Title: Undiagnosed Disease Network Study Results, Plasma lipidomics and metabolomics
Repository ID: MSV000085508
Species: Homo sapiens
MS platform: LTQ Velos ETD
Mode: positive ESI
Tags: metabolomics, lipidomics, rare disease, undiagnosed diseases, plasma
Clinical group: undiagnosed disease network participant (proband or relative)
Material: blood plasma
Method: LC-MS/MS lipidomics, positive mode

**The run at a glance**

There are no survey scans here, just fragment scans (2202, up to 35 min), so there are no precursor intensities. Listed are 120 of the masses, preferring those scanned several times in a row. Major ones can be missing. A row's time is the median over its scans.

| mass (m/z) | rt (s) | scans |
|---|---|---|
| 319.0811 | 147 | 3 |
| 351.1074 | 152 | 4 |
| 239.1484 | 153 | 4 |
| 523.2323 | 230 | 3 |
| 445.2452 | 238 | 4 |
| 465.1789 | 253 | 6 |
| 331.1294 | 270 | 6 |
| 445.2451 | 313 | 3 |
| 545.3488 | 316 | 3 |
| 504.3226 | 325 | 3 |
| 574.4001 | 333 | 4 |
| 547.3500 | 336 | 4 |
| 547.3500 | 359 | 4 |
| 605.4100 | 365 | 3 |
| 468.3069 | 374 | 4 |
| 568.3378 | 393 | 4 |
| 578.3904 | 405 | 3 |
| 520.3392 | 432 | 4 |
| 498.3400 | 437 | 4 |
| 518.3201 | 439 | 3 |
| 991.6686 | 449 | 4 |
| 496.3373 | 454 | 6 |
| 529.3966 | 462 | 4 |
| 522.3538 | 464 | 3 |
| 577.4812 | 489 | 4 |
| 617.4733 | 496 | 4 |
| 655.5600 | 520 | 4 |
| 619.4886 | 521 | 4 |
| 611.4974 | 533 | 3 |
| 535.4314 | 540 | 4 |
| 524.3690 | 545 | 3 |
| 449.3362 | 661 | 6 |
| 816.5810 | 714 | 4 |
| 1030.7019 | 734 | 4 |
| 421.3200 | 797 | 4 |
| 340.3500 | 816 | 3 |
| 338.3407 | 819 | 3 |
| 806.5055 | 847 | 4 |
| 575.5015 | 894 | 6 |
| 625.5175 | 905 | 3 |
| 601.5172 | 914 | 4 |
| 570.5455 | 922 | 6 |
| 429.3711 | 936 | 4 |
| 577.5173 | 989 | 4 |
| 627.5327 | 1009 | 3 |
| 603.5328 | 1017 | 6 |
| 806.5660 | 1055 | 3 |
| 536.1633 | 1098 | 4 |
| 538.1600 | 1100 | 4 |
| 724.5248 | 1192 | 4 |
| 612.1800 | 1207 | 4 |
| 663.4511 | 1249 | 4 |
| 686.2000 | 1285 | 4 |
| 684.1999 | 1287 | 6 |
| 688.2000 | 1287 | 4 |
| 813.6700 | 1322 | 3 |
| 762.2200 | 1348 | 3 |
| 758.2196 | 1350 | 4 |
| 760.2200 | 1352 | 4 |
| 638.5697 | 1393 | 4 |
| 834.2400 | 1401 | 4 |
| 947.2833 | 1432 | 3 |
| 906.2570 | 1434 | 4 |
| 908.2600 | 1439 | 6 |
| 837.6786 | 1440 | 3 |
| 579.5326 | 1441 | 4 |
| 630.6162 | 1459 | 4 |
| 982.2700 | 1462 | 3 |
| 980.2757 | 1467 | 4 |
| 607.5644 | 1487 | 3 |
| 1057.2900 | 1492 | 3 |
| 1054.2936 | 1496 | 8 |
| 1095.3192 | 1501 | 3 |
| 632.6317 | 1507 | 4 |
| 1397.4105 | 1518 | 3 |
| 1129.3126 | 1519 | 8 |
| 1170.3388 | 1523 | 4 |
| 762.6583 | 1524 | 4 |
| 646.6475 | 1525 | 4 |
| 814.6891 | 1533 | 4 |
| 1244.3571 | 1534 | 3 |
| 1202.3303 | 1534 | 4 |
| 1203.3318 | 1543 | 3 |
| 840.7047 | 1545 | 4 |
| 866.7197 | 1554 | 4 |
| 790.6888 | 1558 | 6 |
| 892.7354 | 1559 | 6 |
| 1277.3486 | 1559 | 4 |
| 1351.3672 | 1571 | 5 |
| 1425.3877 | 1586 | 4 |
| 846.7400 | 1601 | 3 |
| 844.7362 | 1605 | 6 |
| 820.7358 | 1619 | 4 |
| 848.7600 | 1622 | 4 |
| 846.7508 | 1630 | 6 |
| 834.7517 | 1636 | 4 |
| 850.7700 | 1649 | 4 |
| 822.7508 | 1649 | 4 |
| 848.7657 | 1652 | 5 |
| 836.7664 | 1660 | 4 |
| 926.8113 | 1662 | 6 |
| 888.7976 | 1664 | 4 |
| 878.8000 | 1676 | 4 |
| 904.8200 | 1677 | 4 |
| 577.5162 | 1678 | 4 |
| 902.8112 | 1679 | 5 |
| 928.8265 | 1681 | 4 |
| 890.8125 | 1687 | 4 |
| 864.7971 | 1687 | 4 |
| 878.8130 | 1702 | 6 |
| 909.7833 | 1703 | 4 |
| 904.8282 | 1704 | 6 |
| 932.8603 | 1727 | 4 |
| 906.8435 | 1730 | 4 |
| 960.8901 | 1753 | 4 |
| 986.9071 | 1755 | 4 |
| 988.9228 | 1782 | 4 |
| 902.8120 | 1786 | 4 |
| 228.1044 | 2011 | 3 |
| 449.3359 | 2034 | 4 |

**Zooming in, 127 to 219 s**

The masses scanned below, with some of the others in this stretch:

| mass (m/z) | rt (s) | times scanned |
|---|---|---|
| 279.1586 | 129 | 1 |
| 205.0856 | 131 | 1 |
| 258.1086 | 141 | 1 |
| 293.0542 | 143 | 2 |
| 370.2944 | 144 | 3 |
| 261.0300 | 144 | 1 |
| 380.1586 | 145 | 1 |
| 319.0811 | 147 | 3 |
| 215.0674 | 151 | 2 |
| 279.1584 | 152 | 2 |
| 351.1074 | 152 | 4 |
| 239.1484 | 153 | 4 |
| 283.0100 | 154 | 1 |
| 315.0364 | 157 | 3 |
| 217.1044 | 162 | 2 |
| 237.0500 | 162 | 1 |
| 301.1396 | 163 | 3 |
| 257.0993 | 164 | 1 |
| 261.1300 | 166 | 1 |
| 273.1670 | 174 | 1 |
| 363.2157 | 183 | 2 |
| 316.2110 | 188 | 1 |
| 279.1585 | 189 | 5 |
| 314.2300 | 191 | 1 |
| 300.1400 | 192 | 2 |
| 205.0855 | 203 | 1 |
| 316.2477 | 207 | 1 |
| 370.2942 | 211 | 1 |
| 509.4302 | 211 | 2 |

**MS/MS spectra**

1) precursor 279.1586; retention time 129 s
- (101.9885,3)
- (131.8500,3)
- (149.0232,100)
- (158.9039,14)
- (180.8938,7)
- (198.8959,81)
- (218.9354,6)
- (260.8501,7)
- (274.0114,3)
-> Likely formula C16H22O4 ([M+H]+, ion C16H23O4+). (p = 0.70). Class: Benzene and substituted derivatives.
Peaks:
- 149.0232 = C8H5O3+
Chance of each structure for C16H22O4 [M+H]+:
- Octyl hydrogen phthalate, CCCCCCCCOC(=O)c1ccccc1C(=O)O 0.15
- not listed 0.85

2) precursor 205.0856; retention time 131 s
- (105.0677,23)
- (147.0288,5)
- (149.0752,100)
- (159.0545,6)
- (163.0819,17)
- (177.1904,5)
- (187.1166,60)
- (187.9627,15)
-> Ion formula probably C12H13O3+. A better scan would help confirm this. Much of the strong signal is not assigned to this ion.

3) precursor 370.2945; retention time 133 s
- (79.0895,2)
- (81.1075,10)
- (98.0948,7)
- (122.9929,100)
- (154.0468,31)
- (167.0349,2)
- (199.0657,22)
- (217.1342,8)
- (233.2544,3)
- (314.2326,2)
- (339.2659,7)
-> Ion formula probably C21H40NO4+. A better scan would help confirm this. Much of the strong signal is not assigned to this ion.

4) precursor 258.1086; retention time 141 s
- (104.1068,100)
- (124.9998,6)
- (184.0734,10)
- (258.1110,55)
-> The ion is C8H21NO6P+. (p = 0.99). Class: Glycerophospholipids.
Peaks:
- 104.1068 = C5H14NO+
- 124.9998 = C2H6O4P+
- 184.0734 = C5H15NO4P+
- 258.1110 = C8H21NO6P+ (precursor)

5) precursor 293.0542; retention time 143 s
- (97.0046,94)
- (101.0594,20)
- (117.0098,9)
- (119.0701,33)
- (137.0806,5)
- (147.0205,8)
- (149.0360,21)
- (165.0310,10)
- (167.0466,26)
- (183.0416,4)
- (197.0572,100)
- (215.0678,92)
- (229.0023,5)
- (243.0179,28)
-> Likely inorganic or metal-containing ion. A better scan would help confirm this. (p = 0.78)

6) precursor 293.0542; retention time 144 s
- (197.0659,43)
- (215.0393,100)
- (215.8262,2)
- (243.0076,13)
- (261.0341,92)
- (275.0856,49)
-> Likely inorganic or metal-containing ion. A better scan would help confirm this. (p = 0.78)

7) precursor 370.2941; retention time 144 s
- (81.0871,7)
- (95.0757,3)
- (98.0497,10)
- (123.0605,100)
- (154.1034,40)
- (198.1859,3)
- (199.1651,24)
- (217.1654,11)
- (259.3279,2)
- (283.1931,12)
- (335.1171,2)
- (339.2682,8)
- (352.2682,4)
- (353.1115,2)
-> Ion formula probably C21H40NO4+. A better scan would help confirm this. Much of the strong signal is not assigned to this ion.

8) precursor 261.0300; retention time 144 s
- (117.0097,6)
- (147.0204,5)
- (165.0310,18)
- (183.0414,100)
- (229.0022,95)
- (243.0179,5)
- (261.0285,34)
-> Likely metal adduct ion. (p = 0.72)

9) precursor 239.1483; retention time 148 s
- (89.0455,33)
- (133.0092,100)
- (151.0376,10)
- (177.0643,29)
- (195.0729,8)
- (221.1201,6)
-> The ion is C10H23O6+. A better scan would help confirm this. Much of the strong signal is not assigned to this ion.

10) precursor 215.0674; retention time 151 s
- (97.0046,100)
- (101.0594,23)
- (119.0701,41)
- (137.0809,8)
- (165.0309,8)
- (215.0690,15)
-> Ion formula probably C6H16O6P+. (p = 0.68). Class: Organic phosphonic acids and derivatives.
Peaks:
- 97.0046 = CH6O3P+
- 101.0594 = C5H9O2+
- 119.0701 = C5H11O3+
- 165.0309 = C5H10O4P+
- 215.0690 = C6H16O6P+ (precursor)

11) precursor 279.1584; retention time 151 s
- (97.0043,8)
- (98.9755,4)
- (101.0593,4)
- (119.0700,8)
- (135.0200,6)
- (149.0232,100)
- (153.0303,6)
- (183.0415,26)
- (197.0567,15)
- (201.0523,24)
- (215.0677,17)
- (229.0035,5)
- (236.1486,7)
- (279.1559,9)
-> Ion formula probably C16H23O4+. (p = 0.63). Class: Benzene and substituted derivatives.
Peaks:
- 101.0593 = C5H9O2+
- 119.0700 = C5H11O3+
- 149.0232 = C8H5O3+
- 279.1559 = C16H23O4+ (precursor)

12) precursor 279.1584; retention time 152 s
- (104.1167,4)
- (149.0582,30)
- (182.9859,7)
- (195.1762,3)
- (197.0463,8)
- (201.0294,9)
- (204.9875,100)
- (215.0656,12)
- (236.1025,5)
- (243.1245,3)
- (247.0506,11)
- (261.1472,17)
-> The ion is C16H23O4+. A better scan would help confirm this. Much of the strong signal is not assigned to this ion.

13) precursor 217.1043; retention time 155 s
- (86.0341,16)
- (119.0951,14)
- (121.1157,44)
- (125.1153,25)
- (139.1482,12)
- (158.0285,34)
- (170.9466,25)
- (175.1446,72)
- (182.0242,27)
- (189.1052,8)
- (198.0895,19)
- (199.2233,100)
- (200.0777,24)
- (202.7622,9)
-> Precursor loses NH3 to 200.0777. No confident formula. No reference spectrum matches.

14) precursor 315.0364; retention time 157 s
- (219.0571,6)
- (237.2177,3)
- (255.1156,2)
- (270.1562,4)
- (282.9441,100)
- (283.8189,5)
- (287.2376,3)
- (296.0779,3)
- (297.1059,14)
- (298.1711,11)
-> Likely inorganic or metal-containing ion. A better scan would help confirm this. (p = 0.78)

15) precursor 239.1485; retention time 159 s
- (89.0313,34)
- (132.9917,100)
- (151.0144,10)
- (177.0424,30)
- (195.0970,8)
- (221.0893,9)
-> The ion is C10H23O6+. A better scan would help confirm this. Much of the strong signal is not assigned to this ion.

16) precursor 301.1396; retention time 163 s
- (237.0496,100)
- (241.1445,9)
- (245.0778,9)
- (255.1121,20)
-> Ion formula probably C16H22NaO4+.

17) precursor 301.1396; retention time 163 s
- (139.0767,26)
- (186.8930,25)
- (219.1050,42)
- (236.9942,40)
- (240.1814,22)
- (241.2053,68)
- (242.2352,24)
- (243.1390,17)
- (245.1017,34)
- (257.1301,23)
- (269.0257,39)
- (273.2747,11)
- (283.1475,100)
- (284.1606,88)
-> The ion is C16H22NaO4+. Another ion of the same compound would help confirm this. Much of the strong signal is not assigned to this ion.

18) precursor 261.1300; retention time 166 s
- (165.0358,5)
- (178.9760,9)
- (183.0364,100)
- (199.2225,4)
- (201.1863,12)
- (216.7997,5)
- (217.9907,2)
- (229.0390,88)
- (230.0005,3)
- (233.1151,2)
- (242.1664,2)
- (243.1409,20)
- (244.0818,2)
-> Ion formula probably C10H22NaO6+. Another ion of the same compound would help confirm this. Much of the strong signal is not assigned to this ion.

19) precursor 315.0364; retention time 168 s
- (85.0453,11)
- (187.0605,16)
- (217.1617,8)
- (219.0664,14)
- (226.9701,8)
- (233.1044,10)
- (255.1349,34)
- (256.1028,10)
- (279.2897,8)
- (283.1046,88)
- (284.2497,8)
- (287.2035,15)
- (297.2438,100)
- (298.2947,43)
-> Likely inorganic or metal-containing ion. A better scan would help confirm this. (p = 0.77)

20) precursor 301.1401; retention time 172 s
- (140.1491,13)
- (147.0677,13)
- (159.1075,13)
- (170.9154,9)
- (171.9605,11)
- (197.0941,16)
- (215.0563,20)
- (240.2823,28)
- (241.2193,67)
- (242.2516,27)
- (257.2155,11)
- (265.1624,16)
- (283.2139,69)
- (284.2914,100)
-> Ion formula probably C16H22NaO4+. A better scan would help confirm this. Much of the strong signal is not assigned to this ion.

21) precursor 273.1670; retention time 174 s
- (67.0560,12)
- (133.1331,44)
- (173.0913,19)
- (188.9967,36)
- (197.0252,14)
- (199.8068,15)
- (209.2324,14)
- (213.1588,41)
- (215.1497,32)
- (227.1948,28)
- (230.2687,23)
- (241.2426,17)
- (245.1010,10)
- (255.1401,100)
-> Low-mass fragments fit 133.1331 C6H17N2O+. No confident formula. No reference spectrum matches.

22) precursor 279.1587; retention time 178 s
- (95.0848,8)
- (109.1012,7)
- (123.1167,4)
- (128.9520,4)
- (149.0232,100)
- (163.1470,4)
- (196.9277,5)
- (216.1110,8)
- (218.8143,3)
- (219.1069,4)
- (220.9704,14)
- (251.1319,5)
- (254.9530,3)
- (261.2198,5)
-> Likely formula C16H22O4 ([M+H]+, ion C16H23O4+). (p = 0.91). Class: Benzene and substituted derivatives.
Peaks:
- 95.0848 = C7H11+
- 109.1012 = C8H13+
- 149.0232 = C8H5O3+
- 163.1470 = C12H19+

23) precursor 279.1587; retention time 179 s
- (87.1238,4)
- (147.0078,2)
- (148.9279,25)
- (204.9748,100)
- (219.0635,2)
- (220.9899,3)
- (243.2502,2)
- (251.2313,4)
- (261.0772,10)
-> Ion formula probably C16H23O4+. A better scan would help confirm this. Much of the strong signal is not assigned to this ion.

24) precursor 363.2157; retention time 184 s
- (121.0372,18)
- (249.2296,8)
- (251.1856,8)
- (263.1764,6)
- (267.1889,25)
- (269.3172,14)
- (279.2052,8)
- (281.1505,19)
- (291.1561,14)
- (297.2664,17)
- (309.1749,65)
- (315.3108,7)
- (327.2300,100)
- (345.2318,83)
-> The ion is C21H31O5+. A better scan would help confirm this. Much of the strong signal is not assigned to this ion.

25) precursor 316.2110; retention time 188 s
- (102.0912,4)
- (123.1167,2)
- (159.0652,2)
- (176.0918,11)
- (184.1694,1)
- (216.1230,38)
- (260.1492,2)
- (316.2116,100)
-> [M+H]+ of C16H29NO5; best candidate, uncertain: COC(=O)CCC(=O)OCCN1C(C)(C)CC(O)CC1(C)C. (p = 0.64).
Peaks:
- 102.0912 = C5H12NO+
- 123.1167 = C9H15+
- 159.0652 = C7H11O4+
- 176.0918 = C7H14NO4+
- 216.1230 = C10H18NO4+
- 260.1492 = C12H22NO5+
- 316.2116 = C16H30NO5+ (precursor)
Chance of each structure for C16H29NO5 [M+H]+:
- COC(=O)CCC(=O)OCCN1C(C)(C)CC(O)CC1(C)C 0.64
- C=C(CC(=O)OC)OOCCN1C(C)(C)CC(O)CC1(C)C 0.06
- COC(=O)CCC(=O)OCCN1C(C)(C)CCC(O)C1(C)C 0.03
- not listed 0.27

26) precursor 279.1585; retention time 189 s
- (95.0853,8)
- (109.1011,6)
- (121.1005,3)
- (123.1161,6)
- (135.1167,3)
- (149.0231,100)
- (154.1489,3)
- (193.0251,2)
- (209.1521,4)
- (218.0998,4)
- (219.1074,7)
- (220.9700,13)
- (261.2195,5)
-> Likely formula C16H22O4 ([M+H]+, ion C16H23O4+). (p = 0.96). Class: Benzene and substituted derivatives.
Peaks:
- 95.0853 = C7H11+
- 109.1011 = C8H13+
- 123.1161 = C9H15+
- 149.0231 = C8H5O3+

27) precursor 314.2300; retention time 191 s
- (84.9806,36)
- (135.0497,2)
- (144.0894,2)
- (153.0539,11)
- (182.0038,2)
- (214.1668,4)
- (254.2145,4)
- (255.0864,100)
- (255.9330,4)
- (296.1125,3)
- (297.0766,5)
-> Ion formula probably C17H32NO4+. A better scan would help confirm this. Much of the strong signal is not assigned to this ion.

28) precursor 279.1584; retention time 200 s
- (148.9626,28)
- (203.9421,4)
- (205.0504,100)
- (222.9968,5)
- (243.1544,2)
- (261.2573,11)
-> The ion is C16H23O4+. A better scan would help confirm this. Much of the strong signal is not assigned to this ion.

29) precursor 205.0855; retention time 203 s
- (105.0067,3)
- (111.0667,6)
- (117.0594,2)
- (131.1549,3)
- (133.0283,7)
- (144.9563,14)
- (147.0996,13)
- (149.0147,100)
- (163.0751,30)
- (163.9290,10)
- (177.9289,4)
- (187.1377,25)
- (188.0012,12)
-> Ion formula probably C12H13O3+. A better scan would help confirm this. Much of the strong signal is not assigned to this ion.

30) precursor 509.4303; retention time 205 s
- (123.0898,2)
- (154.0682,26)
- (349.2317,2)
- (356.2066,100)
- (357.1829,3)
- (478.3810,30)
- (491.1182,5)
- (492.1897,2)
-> Ion formula probably C30H57N2O4+. A better scan would help confirm this.

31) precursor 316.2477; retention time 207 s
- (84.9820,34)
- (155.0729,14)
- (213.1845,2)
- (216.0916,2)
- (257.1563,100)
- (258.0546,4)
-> The ion is C17H34NO4+. A better scan would help confirm this. Much of the strong signal is not assigned to this ion.

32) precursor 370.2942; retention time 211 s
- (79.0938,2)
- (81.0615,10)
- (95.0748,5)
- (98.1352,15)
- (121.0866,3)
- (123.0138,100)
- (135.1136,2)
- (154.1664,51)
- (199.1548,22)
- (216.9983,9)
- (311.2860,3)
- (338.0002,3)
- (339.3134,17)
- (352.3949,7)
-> Ion formula probably C21H40NO4+. A better scan would help confirm this. Much of the strong signal is not assigned to this ion.

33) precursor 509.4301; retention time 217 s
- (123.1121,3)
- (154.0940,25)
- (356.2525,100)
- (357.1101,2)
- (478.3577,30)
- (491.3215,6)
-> Ion formula probably C30H57N2O4+. A better scan would help confirm this. Much of the strong signal is not assigned to this ion.

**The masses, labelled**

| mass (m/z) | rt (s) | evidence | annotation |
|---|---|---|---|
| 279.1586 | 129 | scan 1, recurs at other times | probably C16H22O4 [M+H]+ (perhaps background, or a peak's tail) |
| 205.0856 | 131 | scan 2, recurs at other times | tentatively C12H13O3+ (the spectrum may be mixed) (perhaps background, or a peak's tail) |
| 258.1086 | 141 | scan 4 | C8H21NO6P+ |
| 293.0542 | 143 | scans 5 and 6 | probably an inorganic or metal-containing ion |
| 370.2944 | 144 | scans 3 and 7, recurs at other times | tentatively C21H40NO4+ (the spectrum may be mixed) (perhaps background, or a peak's tail) |
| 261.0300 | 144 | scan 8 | probably a metal adduct ion |
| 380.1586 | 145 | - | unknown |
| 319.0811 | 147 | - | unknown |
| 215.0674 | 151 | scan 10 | tentatively C6H16O6P+ |
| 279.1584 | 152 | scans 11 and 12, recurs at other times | tentatively C16H23O4+ (perhaps background, or a peak's tail) |
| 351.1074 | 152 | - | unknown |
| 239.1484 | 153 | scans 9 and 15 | probably C10H23O6+ (the spectrum may be mixed) |
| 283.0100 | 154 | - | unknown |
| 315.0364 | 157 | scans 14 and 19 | probably an inorganic or metal-containing ion |
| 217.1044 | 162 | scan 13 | unknown |
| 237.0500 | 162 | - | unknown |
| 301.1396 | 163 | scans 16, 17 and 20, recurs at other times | tentatively C16H22NaO4+ (perhaps background, or a peak's tail) |
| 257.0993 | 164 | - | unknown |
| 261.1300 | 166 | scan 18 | tentatively C10H22NaO6+ (the spectrum may be mixed) |
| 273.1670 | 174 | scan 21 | unknown |
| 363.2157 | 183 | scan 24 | probably C21H31O5+ (the spectrum may be mixed) |
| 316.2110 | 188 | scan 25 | tentatively COC(=O)CCC(=O)OCCN1C(C)(C)CC(O)CC1(C)C, C16H29NO5 [M+H]+, usually a lab contaminant |
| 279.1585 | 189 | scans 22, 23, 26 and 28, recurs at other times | probably C16H22O4 [M+H]+ (perhaps background, or a peak's tail) |
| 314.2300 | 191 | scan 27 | tentatively C17H32NO4+ (the spectrum may be mixed) |
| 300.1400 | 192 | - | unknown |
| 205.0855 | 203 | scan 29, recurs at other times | tentatively C12H13O3+ (the spectrum may be mixed) (perhaps background, or a peak's tail) |
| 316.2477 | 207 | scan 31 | probably C17H34NO4+ (the spectrum may be mixed) |
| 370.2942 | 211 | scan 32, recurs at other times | tentatively C21H40NO4+ (the spectrum may be mixed) (perhaps background, or a peak's tail) |
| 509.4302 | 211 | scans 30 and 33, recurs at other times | tentatively C30H57N2O4+ (perhaps background, or a peak's tail) |